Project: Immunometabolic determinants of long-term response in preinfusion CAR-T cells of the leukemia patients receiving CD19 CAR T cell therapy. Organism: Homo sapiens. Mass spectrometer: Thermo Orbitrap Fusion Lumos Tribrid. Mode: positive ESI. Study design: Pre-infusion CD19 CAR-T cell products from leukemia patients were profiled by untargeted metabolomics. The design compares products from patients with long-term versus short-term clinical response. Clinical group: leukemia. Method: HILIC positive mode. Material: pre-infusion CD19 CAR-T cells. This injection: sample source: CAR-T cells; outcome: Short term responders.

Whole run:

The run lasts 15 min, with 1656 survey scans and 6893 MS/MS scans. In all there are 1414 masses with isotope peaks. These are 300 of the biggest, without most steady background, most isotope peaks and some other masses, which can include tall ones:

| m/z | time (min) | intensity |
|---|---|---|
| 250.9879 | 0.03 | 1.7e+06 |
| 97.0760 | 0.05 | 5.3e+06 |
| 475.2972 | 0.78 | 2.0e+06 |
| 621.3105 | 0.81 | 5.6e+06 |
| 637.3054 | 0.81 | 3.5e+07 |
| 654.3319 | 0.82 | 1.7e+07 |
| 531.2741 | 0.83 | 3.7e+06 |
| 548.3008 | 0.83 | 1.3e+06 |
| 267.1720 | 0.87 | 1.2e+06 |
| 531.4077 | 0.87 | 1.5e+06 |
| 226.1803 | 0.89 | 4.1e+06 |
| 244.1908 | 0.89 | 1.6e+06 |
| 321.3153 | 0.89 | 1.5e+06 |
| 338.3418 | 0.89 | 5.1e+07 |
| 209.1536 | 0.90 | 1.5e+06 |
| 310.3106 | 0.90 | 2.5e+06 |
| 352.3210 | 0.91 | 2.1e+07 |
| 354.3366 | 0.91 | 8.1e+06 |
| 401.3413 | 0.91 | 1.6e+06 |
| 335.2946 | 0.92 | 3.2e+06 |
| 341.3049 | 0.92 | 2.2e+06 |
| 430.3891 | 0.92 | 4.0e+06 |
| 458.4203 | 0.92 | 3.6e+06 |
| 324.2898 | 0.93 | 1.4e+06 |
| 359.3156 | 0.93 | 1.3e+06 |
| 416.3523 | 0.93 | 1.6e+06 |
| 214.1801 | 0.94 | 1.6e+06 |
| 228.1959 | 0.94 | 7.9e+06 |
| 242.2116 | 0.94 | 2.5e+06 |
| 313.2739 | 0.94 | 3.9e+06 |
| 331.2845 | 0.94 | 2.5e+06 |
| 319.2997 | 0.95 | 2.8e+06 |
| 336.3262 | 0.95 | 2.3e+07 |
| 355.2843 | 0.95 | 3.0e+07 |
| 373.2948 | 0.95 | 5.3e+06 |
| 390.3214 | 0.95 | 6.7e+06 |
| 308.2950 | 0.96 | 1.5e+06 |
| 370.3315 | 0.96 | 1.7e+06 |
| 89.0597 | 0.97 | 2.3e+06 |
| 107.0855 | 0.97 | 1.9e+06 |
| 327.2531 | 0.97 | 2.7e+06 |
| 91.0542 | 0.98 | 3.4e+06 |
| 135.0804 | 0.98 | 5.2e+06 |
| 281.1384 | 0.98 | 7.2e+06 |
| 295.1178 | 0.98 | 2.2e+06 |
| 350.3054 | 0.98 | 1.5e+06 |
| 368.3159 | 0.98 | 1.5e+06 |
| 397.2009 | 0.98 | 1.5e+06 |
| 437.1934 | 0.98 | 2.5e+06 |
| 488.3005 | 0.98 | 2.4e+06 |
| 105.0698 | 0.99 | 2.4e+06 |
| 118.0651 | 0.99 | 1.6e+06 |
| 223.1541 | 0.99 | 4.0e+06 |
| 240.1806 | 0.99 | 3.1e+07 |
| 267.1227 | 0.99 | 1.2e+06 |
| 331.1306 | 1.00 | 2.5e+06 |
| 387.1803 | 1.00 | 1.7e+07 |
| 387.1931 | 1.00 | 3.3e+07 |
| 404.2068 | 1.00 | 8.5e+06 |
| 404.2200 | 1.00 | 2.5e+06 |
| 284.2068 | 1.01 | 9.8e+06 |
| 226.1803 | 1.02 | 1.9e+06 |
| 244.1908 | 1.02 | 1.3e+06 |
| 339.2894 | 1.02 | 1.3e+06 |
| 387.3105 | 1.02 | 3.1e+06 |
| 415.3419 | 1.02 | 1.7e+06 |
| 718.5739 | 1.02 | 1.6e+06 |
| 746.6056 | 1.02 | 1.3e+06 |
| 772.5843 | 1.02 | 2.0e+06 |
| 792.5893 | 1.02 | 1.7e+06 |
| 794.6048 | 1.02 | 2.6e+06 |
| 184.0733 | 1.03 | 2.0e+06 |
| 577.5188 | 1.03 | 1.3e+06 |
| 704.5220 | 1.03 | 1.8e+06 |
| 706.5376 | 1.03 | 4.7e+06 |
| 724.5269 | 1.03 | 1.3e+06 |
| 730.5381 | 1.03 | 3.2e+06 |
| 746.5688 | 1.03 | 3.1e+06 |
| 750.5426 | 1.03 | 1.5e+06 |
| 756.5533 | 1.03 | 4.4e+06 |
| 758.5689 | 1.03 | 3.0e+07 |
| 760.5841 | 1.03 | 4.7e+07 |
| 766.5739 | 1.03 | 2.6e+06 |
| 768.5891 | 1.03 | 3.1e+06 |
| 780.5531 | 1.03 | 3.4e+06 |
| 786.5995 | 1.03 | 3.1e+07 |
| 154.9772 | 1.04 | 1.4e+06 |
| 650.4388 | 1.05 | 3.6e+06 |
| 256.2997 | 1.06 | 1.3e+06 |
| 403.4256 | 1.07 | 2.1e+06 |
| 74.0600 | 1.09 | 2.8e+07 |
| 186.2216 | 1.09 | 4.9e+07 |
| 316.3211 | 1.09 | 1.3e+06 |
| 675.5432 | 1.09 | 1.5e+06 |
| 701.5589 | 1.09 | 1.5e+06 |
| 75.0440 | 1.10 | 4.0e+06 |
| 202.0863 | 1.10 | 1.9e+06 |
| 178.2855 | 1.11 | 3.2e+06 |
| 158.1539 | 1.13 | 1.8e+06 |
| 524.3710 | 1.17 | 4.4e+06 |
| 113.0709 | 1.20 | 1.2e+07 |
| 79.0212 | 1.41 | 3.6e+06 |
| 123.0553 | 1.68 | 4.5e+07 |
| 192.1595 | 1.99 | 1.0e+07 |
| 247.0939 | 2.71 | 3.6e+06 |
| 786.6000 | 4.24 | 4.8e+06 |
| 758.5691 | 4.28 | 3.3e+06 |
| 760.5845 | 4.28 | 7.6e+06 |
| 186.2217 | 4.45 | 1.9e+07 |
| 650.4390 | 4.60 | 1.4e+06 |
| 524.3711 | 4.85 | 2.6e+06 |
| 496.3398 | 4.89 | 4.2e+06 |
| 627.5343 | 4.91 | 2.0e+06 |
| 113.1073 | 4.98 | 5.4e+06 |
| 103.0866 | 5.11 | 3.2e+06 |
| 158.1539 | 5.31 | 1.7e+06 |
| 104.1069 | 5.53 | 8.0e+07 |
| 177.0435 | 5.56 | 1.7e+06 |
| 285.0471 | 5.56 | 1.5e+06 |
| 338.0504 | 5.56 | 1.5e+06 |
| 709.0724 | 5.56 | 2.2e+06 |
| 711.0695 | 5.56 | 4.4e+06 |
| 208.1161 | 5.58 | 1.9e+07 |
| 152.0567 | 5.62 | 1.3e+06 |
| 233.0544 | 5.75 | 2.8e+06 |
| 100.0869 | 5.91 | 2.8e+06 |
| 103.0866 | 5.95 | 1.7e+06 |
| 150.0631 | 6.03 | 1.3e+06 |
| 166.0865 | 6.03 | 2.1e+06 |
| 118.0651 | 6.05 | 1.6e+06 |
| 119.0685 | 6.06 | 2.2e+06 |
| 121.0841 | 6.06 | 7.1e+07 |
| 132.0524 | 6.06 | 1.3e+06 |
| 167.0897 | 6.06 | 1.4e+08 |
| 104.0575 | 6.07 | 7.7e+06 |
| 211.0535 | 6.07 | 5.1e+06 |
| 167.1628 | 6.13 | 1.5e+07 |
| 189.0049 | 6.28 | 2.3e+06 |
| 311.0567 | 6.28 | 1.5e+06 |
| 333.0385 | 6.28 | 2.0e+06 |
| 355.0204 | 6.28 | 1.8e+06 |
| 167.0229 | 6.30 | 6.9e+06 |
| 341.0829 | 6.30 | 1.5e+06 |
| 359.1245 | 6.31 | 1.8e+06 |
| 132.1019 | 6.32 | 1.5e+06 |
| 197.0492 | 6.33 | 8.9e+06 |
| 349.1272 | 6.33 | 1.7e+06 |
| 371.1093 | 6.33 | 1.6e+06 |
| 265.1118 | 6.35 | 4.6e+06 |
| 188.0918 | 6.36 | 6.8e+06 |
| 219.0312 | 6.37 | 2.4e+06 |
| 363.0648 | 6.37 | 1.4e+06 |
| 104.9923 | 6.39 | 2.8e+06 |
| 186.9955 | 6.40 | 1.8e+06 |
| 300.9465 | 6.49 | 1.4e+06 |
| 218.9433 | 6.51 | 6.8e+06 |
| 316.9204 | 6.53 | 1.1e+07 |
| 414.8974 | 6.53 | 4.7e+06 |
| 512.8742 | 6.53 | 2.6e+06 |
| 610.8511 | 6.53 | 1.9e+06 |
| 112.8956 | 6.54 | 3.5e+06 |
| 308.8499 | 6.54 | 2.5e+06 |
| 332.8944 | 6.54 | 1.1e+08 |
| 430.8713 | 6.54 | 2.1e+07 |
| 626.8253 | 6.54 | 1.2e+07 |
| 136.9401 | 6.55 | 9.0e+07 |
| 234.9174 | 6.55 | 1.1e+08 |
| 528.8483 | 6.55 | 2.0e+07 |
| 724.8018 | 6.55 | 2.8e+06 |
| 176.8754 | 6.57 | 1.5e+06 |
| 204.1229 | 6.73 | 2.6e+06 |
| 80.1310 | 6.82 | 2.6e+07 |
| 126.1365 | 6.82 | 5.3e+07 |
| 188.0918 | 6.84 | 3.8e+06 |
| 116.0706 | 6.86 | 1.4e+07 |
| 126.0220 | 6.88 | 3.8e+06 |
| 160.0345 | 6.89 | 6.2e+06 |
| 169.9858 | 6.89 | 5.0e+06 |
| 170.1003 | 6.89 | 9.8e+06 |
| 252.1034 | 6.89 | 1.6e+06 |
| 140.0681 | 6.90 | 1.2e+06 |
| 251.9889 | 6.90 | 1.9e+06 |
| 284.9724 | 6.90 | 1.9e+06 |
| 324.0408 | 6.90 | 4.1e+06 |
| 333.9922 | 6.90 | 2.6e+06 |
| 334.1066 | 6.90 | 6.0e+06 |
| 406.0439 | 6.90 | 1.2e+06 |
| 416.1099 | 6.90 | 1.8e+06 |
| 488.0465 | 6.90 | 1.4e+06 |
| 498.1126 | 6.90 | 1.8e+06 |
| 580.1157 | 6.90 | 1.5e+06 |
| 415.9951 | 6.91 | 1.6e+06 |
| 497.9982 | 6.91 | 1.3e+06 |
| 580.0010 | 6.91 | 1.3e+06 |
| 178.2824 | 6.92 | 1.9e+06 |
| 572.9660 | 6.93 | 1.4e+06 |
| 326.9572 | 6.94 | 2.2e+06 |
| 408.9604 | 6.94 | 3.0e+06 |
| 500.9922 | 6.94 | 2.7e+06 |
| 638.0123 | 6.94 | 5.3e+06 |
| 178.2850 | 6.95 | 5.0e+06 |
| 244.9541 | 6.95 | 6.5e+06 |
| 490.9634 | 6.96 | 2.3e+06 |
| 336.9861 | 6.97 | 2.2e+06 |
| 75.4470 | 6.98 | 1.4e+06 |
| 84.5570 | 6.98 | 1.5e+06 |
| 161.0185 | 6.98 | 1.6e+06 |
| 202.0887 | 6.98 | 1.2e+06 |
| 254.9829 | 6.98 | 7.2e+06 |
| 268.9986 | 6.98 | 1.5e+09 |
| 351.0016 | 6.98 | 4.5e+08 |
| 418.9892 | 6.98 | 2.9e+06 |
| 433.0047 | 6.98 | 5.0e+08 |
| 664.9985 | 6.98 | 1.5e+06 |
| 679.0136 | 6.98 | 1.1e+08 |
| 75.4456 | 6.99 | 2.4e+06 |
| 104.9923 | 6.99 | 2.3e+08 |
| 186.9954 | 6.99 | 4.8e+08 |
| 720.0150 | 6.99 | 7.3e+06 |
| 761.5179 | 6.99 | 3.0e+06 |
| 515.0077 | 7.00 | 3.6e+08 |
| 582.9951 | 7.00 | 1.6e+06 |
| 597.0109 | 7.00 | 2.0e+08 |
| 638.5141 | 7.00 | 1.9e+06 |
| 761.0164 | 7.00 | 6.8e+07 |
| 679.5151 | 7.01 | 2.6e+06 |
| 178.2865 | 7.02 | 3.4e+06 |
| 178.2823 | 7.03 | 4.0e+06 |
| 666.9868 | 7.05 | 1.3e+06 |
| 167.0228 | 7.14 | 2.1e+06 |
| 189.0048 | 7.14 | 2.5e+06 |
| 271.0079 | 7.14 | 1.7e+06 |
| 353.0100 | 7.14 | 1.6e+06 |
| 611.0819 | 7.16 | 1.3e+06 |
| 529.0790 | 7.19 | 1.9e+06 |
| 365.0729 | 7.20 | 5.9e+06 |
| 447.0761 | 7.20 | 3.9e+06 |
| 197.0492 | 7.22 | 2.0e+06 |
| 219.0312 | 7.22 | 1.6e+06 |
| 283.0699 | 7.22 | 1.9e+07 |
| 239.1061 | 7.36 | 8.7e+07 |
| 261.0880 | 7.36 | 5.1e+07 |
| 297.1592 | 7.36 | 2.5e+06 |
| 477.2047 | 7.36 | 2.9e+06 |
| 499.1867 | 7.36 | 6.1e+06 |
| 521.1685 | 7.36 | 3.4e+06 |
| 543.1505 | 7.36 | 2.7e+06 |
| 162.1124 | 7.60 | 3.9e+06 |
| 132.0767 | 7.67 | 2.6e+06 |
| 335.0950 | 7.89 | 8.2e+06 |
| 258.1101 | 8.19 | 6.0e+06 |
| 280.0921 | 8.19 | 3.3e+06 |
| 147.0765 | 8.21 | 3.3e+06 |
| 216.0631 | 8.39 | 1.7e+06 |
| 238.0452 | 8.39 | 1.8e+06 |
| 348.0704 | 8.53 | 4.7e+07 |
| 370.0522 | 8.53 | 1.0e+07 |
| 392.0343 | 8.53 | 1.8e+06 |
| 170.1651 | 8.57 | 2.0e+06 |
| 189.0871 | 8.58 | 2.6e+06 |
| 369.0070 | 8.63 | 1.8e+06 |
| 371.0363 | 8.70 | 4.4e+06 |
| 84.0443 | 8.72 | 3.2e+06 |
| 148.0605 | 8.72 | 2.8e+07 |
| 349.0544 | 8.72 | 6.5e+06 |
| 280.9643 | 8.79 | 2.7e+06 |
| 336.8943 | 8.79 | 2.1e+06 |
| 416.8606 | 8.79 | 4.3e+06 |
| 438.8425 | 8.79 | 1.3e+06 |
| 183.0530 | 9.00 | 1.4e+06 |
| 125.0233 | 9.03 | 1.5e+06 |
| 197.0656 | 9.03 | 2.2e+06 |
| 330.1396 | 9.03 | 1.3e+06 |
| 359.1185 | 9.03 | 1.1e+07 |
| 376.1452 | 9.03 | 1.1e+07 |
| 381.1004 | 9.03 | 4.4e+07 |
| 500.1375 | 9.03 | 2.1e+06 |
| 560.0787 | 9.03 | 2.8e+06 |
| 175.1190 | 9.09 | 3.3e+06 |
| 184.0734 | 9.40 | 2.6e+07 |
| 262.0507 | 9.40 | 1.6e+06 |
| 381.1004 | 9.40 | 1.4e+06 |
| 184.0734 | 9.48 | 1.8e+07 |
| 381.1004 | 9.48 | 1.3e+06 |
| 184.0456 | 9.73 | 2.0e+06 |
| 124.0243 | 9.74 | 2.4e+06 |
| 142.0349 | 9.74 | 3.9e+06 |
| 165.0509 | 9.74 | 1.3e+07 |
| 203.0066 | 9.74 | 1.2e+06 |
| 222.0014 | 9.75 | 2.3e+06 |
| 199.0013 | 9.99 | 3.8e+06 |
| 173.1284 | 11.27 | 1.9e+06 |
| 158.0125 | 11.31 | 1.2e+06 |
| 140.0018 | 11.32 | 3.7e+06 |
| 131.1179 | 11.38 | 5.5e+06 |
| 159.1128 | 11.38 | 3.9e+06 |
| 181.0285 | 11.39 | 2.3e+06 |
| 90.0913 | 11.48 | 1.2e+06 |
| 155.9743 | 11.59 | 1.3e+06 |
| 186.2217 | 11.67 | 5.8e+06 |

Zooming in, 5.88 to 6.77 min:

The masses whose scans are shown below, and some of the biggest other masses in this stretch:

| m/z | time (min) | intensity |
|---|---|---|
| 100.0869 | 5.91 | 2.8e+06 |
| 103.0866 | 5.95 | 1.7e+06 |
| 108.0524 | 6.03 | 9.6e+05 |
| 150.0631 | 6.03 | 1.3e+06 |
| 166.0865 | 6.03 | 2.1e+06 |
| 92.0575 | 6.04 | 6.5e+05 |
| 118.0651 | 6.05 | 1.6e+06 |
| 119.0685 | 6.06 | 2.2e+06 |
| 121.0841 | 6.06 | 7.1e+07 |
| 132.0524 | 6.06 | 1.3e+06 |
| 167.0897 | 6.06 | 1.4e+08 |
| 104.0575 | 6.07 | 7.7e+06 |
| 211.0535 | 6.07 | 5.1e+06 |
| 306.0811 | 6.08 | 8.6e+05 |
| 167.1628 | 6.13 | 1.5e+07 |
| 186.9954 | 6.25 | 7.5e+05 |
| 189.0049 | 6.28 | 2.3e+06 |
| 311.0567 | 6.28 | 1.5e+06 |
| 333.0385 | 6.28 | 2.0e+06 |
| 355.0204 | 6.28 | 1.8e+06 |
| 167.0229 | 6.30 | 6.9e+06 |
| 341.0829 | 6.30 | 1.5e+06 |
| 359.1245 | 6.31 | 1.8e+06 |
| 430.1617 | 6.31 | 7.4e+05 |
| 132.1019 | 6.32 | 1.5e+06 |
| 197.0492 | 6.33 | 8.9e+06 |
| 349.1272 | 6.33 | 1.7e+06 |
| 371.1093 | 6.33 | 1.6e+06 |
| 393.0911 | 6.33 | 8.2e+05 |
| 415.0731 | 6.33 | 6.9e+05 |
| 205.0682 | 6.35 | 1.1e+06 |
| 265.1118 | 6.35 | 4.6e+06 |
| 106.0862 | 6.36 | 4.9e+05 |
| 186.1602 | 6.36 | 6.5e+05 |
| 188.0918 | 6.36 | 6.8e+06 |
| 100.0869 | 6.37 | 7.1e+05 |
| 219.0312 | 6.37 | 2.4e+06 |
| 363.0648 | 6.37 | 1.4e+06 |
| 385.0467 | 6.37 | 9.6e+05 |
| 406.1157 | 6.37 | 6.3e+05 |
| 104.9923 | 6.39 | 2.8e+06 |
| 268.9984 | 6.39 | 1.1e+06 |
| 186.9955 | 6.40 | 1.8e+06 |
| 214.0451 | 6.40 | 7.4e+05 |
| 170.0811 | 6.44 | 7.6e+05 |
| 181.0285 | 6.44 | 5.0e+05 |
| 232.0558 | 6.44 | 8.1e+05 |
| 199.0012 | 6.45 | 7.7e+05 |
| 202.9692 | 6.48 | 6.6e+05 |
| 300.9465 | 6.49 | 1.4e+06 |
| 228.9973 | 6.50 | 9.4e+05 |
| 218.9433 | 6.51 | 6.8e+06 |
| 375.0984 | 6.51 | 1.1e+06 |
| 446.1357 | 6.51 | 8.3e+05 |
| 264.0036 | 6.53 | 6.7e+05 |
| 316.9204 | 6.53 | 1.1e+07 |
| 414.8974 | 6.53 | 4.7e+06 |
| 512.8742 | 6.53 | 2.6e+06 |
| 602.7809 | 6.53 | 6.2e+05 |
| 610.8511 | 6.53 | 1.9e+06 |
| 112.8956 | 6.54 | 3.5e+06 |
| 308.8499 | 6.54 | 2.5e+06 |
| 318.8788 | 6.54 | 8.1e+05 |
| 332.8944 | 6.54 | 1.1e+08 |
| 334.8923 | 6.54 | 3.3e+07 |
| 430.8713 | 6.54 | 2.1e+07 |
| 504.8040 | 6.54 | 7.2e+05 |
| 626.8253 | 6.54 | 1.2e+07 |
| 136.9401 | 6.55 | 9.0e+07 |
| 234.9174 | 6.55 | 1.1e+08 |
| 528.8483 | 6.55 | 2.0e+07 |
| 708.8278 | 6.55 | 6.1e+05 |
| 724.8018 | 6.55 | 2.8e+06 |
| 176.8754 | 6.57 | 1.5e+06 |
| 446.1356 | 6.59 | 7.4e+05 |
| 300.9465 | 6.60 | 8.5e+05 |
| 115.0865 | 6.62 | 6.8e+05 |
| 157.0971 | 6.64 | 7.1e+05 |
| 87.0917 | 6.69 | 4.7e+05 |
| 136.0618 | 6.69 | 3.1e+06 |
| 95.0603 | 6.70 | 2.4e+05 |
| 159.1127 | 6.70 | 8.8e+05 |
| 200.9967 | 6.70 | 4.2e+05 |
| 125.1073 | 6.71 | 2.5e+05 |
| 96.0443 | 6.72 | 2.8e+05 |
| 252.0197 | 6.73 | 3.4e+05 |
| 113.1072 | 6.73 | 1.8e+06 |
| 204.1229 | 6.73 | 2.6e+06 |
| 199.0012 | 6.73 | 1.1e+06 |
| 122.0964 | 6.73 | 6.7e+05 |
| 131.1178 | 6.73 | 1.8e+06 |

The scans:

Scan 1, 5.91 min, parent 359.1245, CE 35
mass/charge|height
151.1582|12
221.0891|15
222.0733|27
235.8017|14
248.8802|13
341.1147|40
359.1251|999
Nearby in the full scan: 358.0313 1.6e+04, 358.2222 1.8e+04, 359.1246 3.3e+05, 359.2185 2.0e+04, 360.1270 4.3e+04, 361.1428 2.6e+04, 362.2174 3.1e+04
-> Ion formula probably C13H24N2NaO6S+. This ion alone may not settle the call. (p = 0.73).
Assigned peaks: 359.1251 precursor | 341.1147 C13H22N2NaO5S+ (loss of H2O) | 222.0733 C9H13NNaO4+ | 221.0891 C9H14N2NaO3+

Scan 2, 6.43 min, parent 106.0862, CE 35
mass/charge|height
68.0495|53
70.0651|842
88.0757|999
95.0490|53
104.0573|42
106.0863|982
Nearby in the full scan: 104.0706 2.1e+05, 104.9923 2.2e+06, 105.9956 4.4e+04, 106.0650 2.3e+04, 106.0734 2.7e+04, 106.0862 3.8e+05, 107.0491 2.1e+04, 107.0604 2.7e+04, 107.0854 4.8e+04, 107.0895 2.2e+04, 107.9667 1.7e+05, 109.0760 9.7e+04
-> [M+H]+ of C4H11NO2, probably Diethanolamine, OCCNCCO. (p = 0.87). Class: Organonitrogen compounds.
Assigned peaks: 106.0863 precursor | 88.0757 C4H10NO+ (loss of H2O) | 70.0651 C4H8N+ (loss of 2 H2O)
Structure candidates for C4H11NO2 [M+H]+, most likely first: Diethanolamine, OCCNCCO 87% | other 13%

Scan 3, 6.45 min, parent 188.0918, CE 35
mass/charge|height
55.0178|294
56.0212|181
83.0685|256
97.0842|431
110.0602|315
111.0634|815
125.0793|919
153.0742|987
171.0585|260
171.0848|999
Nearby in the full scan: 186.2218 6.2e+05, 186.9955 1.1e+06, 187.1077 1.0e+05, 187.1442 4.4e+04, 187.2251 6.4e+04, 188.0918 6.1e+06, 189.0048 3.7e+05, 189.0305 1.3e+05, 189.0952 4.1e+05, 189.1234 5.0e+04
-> Ion formula probably C8H14NO4+. Much of the strong signal is not assigned to this ion.

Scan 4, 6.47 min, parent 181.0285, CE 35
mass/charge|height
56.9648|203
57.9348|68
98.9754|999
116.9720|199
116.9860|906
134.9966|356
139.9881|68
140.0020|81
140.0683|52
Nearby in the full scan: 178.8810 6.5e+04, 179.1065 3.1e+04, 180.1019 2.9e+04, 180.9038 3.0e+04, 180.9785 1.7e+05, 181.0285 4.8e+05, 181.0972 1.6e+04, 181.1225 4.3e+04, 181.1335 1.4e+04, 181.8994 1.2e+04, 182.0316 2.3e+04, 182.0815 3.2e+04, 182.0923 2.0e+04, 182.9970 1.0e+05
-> Reads as inorganic or metal-containing ion. (p = 0.80)

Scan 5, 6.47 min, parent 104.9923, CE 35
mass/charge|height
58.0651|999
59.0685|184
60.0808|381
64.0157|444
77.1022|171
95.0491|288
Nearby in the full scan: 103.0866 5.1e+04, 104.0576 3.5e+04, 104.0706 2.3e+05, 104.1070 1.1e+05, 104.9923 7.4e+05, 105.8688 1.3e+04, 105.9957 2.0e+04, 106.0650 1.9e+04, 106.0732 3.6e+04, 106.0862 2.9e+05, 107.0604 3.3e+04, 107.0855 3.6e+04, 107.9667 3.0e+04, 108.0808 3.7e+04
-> No confident match or formula.

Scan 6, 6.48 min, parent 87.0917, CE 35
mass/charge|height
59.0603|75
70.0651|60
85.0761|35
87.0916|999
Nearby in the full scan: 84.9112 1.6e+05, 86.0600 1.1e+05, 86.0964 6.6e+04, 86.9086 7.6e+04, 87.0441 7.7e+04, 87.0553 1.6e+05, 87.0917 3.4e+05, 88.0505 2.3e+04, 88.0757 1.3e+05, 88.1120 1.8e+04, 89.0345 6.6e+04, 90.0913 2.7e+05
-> [M+H]+ of C4H10N2, probably Piperazine, C1CNCCN1. (p = 0.80) The spectrum may be mixed.
Assigned peaks: 87.0916 precursor | 70.0651 C4H8N+ (loss of NH3) | 59.0603 C2H7N2+ (loss of C2H4)
Structure candidates for C4H10N2 [M+H]+, most likely first: Piperazine, C1CNCCN1 80% | other 20%

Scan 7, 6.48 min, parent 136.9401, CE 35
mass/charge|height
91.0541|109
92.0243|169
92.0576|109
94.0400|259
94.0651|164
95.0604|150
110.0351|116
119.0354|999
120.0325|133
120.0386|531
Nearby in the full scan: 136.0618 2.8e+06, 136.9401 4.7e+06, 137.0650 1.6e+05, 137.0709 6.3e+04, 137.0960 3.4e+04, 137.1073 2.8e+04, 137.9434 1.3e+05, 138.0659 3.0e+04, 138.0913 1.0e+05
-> No annotation.

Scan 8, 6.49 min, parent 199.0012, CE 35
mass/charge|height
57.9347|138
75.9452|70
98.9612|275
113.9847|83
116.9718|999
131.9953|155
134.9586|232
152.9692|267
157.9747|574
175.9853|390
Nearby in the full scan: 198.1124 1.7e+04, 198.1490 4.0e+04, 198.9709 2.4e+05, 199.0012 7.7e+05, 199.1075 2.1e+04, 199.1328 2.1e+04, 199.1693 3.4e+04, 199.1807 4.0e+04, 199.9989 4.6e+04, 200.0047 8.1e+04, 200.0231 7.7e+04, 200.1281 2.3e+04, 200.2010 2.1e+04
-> Reads as inorganic or metal-containing ion. (p = 0.80)

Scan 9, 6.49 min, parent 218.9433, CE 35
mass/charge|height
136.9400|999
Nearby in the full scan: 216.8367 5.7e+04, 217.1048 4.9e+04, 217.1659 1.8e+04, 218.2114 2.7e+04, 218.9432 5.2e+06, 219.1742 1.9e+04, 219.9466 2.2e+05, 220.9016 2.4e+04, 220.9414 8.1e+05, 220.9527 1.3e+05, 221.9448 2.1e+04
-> Likely salt cluster ion: C2H6O6PNaK+. This scan alone may not settle the call. (p = 0.95)

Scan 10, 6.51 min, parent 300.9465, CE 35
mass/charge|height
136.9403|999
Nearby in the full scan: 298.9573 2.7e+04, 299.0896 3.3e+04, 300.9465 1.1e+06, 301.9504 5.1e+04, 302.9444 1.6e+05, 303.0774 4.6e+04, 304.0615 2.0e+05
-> Reads as inorganic or metal-containing ion. (p = 0.65)

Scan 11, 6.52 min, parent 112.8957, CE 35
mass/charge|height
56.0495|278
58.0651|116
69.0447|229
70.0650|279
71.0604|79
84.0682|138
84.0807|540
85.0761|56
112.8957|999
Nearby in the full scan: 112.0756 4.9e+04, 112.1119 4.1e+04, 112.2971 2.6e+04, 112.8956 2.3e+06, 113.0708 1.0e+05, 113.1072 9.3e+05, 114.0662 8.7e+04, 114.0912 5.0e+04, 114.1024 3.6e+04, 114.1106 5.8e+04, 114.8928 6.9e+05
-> Not annotated.

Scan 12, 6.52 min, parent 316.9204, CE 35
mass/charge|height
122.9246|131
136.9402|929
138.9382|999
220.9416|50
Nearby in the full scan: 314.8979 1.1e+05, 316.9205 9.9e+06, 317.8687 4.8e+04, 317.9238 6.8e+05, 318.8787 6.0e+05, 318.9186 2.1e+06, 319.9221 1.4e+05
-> Reads as inorganic or metal-containing ion. (p = 0.80)

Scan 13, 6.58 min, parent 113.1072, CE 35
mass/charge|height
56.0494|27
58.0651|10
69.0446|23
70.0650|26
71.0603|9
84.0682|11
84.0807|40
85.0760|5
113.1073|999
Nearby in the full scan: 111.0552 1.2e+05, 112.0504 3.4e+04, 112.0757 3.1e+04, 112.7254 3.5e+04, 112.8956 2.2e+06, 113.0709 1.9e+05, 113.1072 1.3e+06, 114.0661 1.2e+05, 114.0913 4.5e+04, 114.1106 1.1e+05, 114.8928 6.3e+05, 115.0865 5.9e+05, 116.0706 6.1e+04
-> Neutral formula C6H12N2 ([M+H]+); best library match 1,4-Diazabicyclo[2.2.2]octane, SMILES C1CN2CCN1CC2.
Assigned peaks: 113.1073 precursor | 84.0807 C5H10N+ (loss of CH3N) | 70.0650 C4H8N+ (loss of C2H5N) | 58.0651 C3H8N+ (loss of C3H5N) | 56.0494 C3H6N+ (loss of C3H7N)

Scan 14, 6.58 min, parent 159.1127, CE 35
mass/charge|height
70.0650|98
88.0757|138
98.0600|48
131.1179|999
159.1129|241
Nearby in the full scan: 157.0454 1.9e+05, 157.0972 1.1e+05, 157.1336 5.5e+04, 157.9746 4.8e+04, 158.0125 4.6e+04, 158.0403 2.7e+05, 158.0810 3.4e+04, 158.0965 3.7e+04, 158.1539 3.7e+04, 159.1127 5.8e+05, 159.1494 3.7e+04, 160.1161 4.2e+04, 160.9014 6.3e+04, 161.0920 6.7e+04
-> [M+H]+ of C7H14N2O2, probably 4-(2-hydroxyethyl)piperazine-1-carbaldehyde, O=CN1CCN(CCO)CC1. (p = 0.74). Class: Diazinanes.
Assigned peaks: 159.1129 precursor | 131.1179 C6H15N2O+ (loss of CO) | 98.0600 C5H8NO+ (loss of C2H7NO) | 88.0757 C4H10NO+ (loss of C3H5NO) | 70.0650 C4H8N+ (loss of C3H7NO2)
Structure candidates for C7H14N2O2 [M+H]+, most likely first: 4-(2-hydroxyethyl)piperazine-1-carbaldehyde, O=CN1CCN(CCO)CC1 74% | 1-(2-hydroxyethyl)-3-methylpiperazin-2-one, CC1NCCN(CCO)C1=O 3% | other 23%

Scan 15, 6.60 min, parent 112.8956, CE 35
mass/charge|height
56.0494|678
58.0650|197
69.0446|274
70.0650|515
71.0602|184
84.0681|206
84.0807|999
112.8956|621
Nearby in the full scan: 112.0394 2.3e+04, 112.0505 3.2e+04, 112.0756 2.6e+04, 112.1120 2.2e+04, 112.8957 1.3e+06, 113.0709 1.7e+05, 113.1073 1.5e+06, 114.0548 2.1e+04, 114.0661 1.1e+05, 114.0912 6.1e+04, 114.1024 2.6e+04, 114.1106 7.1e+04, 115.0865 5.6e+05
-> Unknown. The spectrum may be mixed.

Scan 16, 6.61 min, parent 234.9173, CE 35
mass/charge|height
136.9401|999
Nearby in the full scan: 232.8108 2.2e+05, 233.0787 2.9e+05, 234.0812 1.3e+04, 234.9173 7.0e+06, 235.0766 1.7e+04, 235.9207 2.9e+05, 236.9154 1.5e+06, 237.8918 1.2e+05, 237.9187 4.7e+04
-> Reads as inorganic or metal-containing ion. (p = 0.65)

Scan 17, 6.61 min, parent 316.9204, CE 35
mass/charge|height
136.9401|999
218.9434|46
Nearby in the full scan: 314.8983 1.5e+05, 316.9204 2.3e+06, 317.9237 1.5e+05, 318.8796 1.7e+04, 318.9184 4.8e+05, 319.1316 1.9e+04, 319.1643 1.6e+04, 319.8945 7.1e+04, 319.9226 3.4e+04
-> Likely salt cluster ion: C4H9O8PNaK2+. (p = 0.97)

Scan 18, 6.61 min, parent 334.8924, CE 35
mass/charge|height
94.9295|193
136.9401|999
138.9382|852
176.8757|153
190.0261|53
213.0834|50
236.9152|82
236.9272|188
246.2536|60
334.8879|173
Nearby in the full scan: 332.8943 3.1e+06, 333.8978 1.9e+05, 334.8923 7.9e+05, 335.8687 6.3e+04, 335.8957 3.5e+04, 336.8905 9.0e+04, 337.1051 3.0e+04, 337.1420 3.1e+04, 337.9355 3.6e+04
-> Reads as inorganic or metal-containing ion. (p = 0.80)

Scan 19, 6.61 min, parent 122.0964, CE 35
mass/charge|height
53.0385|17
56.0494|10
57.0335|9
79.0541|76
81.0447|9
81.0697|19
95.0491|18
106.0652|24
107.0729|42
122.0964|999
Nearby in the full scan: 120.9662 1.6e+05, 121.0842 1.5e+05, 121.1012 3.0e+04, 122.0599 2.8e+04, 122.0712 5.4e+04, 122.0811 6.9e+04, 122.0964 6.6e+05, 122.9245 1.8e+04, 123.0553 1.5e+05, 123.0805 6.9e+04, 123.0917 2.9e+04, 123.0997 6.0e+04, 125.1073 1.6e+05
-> Ion C8H12N+, likely [M+H]+ of C8H11N; structure open. (p = 0.98). Class: Pyridines and derivatives.
Assigned peaks: 122.0964 precursor | 107.0729 C7H9N+• | 106.0652 C7H8N+ (loss of CH4) | 81.0697 C6H9+ (loss of C2H3N) | 79.0541 C6H7+ (loss of C2H5N) | 56.0494 C3H6N+ (loss of C5H6) | 53.0385 C4H5+ (loss of C4H7N)
Structure candidates for C8H11N [M+H]+, most likely first: 2,4,6-Trimethylpyridine, Cc1cc(C)nc(C)c1 41% | 2,3,6-trimethylpyridine, Cc1ccc(C)c(C)n1 6% | other 53%

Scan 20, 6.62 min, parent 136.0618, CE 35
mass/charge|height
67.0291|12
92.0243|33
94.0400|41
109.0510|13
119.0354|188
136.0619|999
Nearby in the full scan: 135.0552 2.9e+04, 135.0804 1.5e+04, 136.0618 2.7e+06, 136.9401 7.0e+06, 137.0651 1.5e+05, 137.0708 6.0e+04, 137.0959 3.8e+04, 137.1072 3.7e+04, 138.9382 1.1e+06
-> C5H5N5, seen as [M+H]+. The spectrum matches Adenine, Nc1ncnc2[nH]cnc12 (MSI level 2).
Assigned peaks: 136.0619 precursor | 119.0354 C5H3N4+ (loss of NH3) | 109.0510 C4H5N4+ (loss of HCN) | 94.0400 C4H4N3+ (loss of CH2N2) | 92.0243 C4H2N3+ (loss of CH4N2) | 67.0291 C3H3N2+ (loss of C2H3N3)

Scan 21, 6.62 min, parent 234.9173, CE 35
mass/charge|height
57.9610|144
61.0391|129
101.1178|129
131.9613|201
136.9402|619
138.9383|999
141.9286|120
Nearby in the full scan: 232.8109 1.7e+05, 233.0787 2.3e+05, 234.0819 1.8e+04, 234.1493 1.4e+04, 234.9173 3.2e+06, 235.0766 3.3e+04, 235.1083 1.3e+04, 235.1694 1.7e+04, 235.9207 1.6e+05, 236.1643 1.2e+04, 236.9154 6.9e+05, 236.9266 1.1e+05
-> Reads as inorganic or metal-containing ion. (p = 0.65)

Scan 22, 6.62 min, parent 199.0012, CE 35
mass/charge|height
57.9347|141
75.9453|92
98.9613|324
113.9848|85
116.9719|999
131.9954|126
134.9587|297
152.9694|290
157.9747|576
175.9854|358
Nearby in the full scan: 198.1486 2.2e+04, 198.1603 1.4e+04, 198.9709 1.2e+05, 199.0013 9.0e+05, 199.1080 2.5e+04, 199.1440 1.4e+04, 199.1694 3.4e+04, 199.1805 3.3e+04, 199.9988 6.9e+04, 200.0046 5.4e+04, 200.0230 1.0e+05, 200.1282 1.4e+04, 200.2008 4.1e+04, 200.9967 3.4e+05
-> Reads as inorganic or metal-containing ion. (p = 0.80)

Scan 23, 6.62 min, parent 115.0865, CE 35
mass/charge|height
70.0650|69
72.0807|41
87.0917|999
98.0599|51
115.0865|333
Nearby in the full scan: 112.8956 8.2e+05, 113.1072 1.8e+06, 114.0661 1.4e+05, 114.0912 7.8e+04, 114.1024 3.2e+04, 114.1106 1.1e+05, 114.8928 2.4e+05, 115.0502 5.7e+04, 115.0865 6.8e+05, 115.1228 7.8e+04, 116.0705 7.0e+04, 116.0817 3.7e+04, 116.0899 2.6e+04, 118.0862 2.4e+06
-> Ion C5H11N2O+, likely [M+H]+ of C5H10N2O; structure open. (p = 0.97).
Assigned peaks: 115.0865 precursor | 98.0599 C5H8NO+ (loss of NH3) | 87.0917 C4H11N2+ (loss of CO) | 72.0807 C4H10N+ (loss of HNCO) | 70.0650 C4H8N+ (loss of CH3NO)
Structure candidates for C5H10N2O [M+H]+, most likely first: 1-piperazinecarboxaldehyde, O=CN1CCNCC1 24% | other 76%

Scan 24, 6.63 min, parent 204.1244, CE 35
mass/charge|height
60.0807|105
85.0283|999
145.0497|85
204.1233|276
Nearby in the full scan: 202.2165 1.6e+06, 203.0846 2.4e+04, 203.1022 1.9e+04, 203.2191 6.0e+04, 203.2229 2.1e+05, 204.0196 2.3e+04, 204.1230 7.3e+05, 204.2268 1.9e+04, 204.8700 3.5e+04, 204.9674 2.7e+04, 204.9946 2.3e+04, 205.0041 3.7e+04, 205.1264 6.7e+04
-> By mass alone: 145.0497 C6H9O4+, 85.0283 C4H5O2+, 60.0807 C3H10N+.

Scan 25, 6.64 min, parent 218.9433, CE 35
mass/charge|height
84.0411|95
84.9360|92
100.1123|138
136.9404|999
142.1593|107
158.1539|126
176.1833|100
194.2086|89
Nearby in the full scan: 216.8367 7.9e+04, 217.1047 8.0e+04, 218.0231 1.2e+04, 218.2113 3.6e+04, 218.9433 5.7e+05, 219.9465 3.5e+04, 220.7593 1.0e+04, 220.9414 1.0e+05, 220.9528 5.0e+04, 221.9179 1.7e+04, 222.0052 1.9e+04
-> Likely salt cluster ion: C2H6O6PNaK+. This scan alone may not settle the call. (p = 0.95)

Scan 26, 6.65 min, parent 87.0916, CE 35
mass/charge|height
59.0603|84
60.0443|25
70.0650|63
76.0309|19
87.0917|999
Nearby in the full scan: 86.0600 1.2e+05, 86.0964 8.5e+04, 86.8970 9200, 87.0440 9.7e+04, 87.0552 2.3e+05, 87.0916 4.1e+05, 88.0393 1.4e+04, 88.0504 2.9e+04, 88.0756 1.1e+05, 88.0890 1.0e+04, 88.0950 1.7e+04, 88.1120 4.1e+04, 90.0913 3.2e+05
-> Ion C4H11N2+, likely [M+H]+ of C4H10N2; structure open. (p = 0.88).
Assigned peaks: 87.0917 precursor | 70.0650 C4H8N+ (loss of NH3) | 59.0603 C2H7N2+ (loss of C2H4)
Structure candidates for C4H10N2 [M+H]+, most likely first: Piperazine, C1CNCCN1 23% | 2-methylazetidin-2-amine, CC1(N)CCN1 5% | pyrrolidin-3-amine, NC1CCNC1 4% | other 68%

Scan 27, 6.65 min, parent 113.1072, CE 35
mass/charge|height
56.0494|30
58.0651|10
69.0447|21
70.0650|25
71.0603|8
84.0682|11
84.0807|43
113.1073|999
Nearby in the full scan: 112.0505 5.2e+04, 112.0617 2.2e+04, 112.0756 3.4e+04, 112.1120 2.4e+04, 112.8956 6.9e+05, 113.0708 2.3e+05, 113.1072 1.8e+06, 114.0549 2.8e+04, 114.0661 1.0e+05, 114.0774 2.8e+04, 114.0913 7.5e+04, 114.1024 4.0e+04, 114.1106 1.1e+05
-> Neutral formula C6H12N2 ([M+H]+); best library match 1,4-Diazabicyclo[2.2.2]octane, SMILES C1CN2CCN1CC2. Compound class: Diazinanes.
Assigned peaks: 113.1073 precursor | 84.0807 C5H10N+ (loss of CH3N) | 70.0650 C4H8N+ (loss of C2H5N) | 58.0651 C3H8N+ (loss of C3H5N) | 56.0494 C3H6N+ (loss of C3H7N)

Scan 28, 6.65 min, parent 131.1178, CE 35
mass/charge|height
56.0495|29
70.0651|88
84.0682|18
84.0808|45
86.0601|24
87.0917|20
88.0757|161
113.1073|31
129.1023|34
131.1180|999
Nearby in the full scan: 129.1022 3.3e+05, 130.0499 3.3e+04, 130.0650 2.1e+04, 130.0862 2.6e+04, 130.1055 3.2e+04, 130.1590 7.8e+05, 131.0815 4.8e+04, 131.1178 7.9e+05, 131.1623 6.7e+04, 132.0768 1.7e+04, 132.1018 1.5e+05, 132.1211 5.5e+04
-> Tentative: 1-Piperazineethanol (C6H14N2O, [M+H]+), OCCN1CCNCC1, or a close isomer.
Assigned peaks: 131.1180 precursor | 113.1073 C6H13N2+ (loss of H2O) | 88.0757 C4H10NO+ (loss of C2H5N) | 84.0808 C5H10N+ (loss of CH5NO) | 70.0651 C4H8N+ (loss of C2H7NO) | 56.0495 C3H6N+ (loss of C3H9NO)

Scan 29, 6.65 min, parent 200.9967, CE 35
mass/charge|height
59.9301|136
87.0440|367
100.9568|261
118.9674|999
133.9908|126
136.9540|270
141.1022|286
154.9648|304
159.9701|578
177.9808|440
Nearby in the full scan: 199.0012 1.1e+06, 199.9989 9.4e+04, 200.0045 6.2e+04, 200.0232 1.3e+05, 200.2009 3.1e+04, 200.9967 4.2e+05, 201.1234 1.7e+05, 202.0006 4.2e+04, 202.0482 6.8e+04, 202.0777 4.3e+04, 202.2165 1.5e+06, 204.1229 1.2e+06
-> Reads as inorganic or metal-containing ion. (p = 0.80)

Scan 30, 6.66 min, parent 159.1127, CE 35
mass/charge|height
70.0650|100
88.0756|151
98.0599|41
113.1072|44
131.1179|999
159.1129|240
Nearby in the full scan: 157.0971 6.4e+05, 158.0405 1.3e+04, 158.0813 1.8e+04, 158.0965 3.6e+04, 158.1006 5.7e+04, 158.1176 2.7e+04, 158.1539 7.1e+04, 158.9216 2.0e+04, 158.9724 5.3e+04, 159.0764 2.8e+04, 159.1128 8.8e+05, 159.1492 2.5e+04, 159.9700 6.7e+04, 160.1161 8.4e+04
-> [M+H]+ of C7H14N2O2, probably 4-(2-hydroxyethyl)piperazine-1-carbaldehyde, O=CN1CCN(CCO)CC1. (p = 0.74). Class: Diazinanes.
Assigned peaks: 159.1129 precursor | 131.1179 C6H15N2O+ (loss of CO) | 113.1072 C6H13N2+ (loss of CH2O2) | 98.0599 C5H8NO+ (loss of C2H7NO) | 88.0756 C4H10NO+ (loss of C3H5NO) | 70.0650 C4H8N+ (loss of C3H7NO2)
Structure candidates for C7H14N2O2 [M+H]+, most likely first: 4-(2-hydroxyethyl)piperazine-1-carbaldehyde, O=CN1CCN(CCO)CC1 74% | 1-(2-hydroxyethyl)-3-methylpiperazin-2-one, CC1NCCN(CCO)C1=O 3% | other 23%

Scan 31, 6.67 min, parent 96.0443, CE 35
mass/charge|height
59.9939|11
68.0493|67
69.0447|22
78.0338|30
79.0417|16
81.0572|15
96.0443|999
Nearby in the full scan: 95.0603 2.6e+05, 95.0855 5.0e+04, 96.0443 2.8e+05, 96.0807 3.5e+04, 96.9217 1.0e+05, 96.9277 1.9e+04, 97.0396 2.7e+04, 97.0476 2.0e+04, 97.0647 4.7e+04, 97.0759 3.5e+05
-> Ion C5H6NO+, likely [M+H]+ of C5H5NO; structure open. (p = 0.94).
Assigned peaks: 96.0443 precursor | 79.0417 C5H5N+• | 78.0338 C5H4N+ (loss of H2O) | 68.0493 C4H6N+ (loss of CO)
Structure candidates for C5H5NO [M+H]+, most likely first: 3-hydroxypyridine, Oc1cccnc1 30% | 2-Pyridone, O=c1cccc[nH]1 11% | 4-Pyridinol, O=c1cc[nH]cc1 10% | other 49%

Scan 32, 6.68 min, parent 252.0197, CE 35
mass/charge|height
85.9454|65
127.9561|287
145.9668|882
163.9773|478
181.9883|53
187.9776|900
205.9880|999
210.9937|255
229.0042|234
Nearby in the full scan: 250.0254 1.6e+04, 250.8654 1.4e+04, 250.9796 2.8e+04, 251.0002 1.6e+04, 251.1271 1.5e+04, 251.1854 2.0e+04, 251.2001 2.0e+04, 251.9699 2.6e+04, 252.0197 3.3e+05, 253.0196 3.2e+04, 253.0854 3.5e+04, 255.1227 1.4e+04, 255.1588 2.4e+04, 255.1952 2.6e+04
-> Reads as inorganic or metal-containing ion. (p = 0.80)

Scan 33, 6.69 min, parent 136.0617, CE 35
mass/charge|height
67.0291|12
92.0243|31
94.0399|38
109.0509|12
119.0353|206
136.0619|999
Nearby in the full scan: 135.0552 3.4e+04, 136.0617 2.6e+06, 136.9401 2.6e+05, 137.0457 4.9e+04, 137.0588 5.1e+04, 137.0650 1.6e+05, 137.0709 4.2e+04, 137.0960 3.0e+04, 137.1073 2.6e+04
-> [M+H]+, C5H5N5, Nc1ncnc2[nH]cnc12, Adenine [level 2]. Belongs to Organoheterocyclic compounds > Imidazopyrimidines.
Assigned peaks: 136.0619 precursor | 119.0353 C5H3N4+ (loss of NH3) | 109.0509 C4H5N4+ (loss of HCN) | 94.0399 C4H4N3+ (loss of CH2N2) | 92.0243 C4H2N3+ (loss of CH4N2) | 67.0291 C3H3N2+ (loss of C2H3N3)

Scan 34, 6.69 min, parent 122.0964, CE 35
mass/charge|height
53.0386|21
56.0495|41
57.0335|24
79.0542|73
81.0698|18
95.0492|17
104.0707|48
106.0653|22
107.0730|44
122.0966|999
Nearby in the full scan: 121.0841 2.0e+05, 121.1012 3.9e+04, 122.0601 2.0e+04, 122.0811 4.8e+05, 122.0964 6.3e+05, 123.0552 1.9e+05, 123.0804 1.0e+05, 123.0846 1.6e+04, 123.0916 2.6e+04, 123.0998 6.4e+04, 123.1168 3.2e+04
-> Ion C8H12N+, likely [M+H]+ of C8H11N; structure open. (p = 0.96). Class: Pyridines and derivatives.
Assigned peaks: 122.0966 precursor | 107.0730 C7H9N+• | 106.0653 C7H8N+ (loss of CH4) | 81.0698 C6H9+ (loss of C2H3N) | 79.0542 C6H7+ (loss of C2H5N) | 56.0495 C3H6N+ (loss of C5H6) | 53.0386 C4H5+ (loss of C4H7N)
Structure candidates for C8H11N [M+H]+, most likely first: 2,4,6-Trimethylpyridine, Cc1cc(C)nc(C)c1 40% | 2,3,6-trimethylpyridine, Cc1ccc(C)c(C)n1 6% | other 54%

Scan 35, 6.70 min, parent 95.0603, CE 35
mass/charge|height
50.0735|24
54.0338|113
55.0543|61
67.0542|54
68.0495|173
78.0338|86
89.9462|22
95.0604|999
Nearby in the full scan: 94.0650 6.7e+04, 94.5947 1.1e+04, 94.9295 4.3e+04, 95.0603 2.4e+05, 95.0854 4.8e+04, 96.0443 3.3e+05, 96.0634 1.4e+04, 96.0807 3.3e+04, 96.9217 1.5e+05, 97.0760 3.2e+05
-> The ion is C5H7N2+. Possibly formed in the source. (p = 1.00).
Assigned peaks: 95.0604 precursor | 78.0338 C5H4N+ (loss of NH3) | 68.0495 C4H6N+ (loss of HCN) | 55.0543 C4H7+ (loss of CN2) | 54.0338 C3H4N+ (loss of C2H3N)

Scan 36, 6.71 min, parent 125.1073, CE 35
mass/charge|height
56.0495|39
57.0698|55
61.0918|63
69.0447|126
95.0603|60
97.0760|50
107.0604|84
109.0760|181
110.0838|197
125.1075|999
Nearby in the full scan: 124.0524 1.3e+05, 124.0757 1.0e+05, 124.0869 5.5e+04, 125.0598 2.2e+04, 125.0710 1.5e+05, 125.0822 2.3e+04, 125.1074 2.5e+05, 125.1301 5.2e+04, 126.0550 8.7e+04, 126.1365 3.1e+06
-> The ion is C7H13N2+. (p = 1.00).
Assigned peaks: 125.1075 precursor | 109.0760 C6H9N2+ (loss of CH4) | 97.0760 C5H9N2+ (loss of C2H4) | 95.0603 C5H7N2+ (loss of C2H6) | 69.0447 C3H5N2+ (loss of C4H8) | 57.0698 C4H9+ (loss of C3H4N2) | 56.0495 C3H6N+ (loss of C4H7N)

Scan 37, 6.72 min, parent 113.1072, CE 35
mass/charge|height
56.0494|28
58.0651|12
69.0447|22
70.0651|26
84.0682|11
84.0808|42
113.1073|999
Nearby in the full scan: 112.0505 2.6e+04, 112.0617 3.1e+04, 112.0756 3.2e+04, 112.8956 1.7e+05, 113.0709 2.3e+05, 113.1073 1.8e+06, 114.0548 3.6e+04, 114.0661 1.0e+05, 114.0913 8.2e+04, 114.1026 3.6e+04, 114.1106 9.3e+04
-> [M+H]+, C6H12N2, C1CN2CCN1CC2, 1,4-Diazabicyclo[2.2.2]octane [level 2].
Assigned peaks: 113.1073 precursor | 84.0808 C5H10N+ (loss of CH3N) | 70.0651 C4H8N+ (loss of C2H5N) | 58.0651 C3H8N+ (loss of C3H5N) | 56.0494 C3H6N+ (loss of C3H7N)

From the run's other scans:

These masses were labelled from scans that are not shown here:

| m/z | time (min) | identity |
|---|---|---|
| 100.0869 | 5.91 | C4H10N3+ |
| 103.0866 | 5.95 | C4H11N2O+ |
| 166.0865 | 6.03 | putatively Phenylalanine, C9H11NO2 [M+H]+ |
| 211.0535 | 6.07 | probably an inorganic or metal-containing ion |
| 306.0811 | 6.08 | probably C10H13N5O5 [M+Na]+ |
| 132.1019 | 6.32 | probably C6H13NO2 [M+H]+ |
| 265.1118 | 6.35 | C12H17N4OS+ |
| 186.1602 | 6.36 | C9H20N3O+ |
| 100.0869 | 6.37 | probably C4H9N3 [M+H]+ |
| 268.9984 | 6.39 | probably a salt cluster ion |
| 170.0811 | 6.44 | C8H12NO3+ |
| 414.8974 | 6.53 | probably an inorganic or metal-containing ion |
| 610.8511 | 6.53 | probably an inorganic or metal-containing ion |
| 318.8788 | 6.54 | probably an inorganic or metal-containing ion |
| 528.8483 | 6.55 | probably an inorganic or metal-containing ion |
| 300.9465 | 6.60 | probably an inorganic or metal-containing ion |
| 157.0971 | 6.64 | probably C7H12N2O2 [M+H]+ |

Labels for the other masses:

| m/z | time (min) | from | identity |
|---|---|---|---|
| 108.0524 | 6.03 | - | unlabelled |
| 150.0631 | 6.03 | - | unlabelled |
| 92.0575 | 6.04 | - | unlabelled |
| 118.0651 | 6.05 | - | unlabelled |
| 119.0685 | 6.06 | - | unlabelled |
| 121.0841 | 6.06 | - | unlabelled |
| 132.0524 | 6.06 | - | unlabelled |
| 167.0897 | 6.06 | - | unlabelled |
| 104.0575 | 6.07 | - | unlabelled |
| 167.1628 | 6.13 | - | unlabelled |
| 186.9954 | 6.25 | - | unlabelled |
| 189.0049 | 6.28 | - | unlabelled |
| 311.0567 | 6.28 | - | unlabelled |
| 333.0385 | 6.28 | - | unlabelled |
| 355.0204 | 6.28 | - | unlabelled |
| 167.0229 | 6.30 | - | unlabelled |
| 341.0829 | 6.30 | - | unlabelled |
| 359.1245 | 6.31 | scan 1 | tentatively C13H24N2NaO6S+ |
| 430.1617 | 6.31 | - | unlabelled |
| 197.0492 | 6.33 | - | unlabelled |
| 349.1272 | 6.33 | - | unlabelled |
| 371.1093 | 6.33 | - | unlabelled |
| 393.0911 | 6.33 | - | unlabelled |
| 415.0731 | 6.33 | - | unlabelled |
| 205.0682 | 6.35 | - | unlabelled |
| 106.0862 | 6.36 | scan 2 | likely Diethanolamine, C4H11NO2 [M+H]+, usually a lab contaminant |
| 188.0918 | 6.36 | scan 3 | tentatively C8H14NO4+ (the spectrum may be mixed) |
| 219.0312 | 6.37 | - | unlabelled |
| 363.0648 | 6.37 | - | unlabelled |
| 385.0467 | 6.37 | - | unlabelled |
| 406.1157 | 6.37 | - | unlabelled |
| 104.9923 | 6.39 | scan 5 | unlabelled |
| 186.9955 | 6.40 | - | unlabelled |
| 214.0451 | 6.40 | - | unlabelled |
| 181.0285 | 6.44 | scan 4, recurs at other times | probably an inorganic or metal-containing ion (perhaps background, or a peak's tail) |
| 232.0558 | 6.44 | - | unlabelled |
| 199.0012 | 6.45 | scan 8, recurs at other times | probably an inorganic or metal-containing ion (perhaps background, or a peak's tail) |
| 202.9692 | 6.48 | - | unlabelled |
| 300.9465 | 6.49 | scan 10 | probably an inorganic or metal-containing ion |
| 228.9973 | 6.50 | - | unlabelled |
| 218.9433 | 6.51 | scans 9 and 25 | probably a salt cluster ion |
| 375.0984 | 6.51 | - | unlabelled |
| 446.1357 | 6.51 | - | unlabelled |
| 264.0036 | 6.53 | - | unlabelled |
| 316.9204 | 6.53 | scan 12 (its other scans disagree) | probably an inorganic or metal-containing ion |
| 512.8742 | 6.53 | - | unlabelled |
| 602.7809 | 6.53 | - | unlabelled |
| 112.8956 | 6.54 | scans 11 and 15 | unlabelled |
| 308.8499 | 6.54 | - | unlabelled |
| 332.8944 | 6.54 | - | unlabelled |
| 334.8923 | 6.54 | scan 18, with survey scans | probably an isotope peak of 332.8944 |
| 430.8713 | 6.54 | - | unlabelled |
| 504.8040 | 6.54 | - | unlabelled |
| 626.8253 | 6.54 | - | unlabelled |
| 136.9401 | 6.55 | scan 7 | unlabelled |
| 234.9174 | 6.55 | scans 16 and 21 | probably an inorganic or metal-containing ion |
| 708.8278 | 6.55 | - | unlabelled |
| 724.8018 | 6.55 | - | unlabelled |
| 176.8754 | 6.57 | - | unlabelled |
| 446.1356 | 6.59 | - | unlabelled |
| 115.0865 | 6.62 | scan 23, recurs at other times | probably C5H10N2O [M+H]+ (perhaps background, or a peak's tail) |
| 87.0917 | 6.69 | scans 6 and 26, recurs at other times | likely Piperazine, C4H10N2 [M+H]+ (the spectrum may be mixed) (perhaps background, or a peak's tail) |
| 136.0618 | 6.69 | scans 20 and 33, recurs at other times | putatively Adenine, C5H5N5 [M+H]+ (perhaps background, or a peak's tail) |
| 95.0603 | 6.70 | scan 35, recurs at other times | C5H7N2+ (perhaps background, or a peak's tail) |
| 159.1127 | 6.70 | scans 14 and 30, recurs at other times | likely 4-(2-hydroxyethyl)piperazine-1-carbaldehyde, C7H14N2O2 [M+H]+, usually a lab contaminant (perhaps background, or a peak's tail) |
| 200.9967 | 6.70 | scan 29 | probably an inorganic or metal-containing ion |
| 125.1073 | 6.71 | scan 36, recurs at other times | C7H13N2+ (perhaps background, or a peak's tail) |
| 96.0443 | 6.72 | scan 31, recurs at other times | probably C5H5NO [M+H]+ (perhaps background, or a peak's tail) |
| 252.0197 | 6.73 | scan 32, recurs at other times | probably an inorganic or metal-containing ion (perhaps background, or a peak's tail) |
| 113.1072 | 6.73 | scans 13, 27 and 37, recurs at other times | putatively 1,4-Diazabicyclo[2.2.2]octane, C6H12N2 [M+H]+, usually a lab contaminant (perhaps background, or a peak's tail) |
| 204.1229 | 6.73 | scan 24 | unlabelled |
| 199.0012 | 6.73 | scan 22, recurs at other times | probably an inorganic or metal-containing ion (perhaps background, or a peak's tail) |
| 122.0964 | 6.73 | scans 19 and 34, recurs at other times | probably C8H11N [M+H]+ (perhaps background, or a peak's tail) |
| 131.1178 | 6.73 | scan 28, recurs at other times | tentatively 1-Piperazineethanol or an isomer, C6H14N2O [M+H]+, usually a lab contaminant (perhaps background, or a peak's tail) |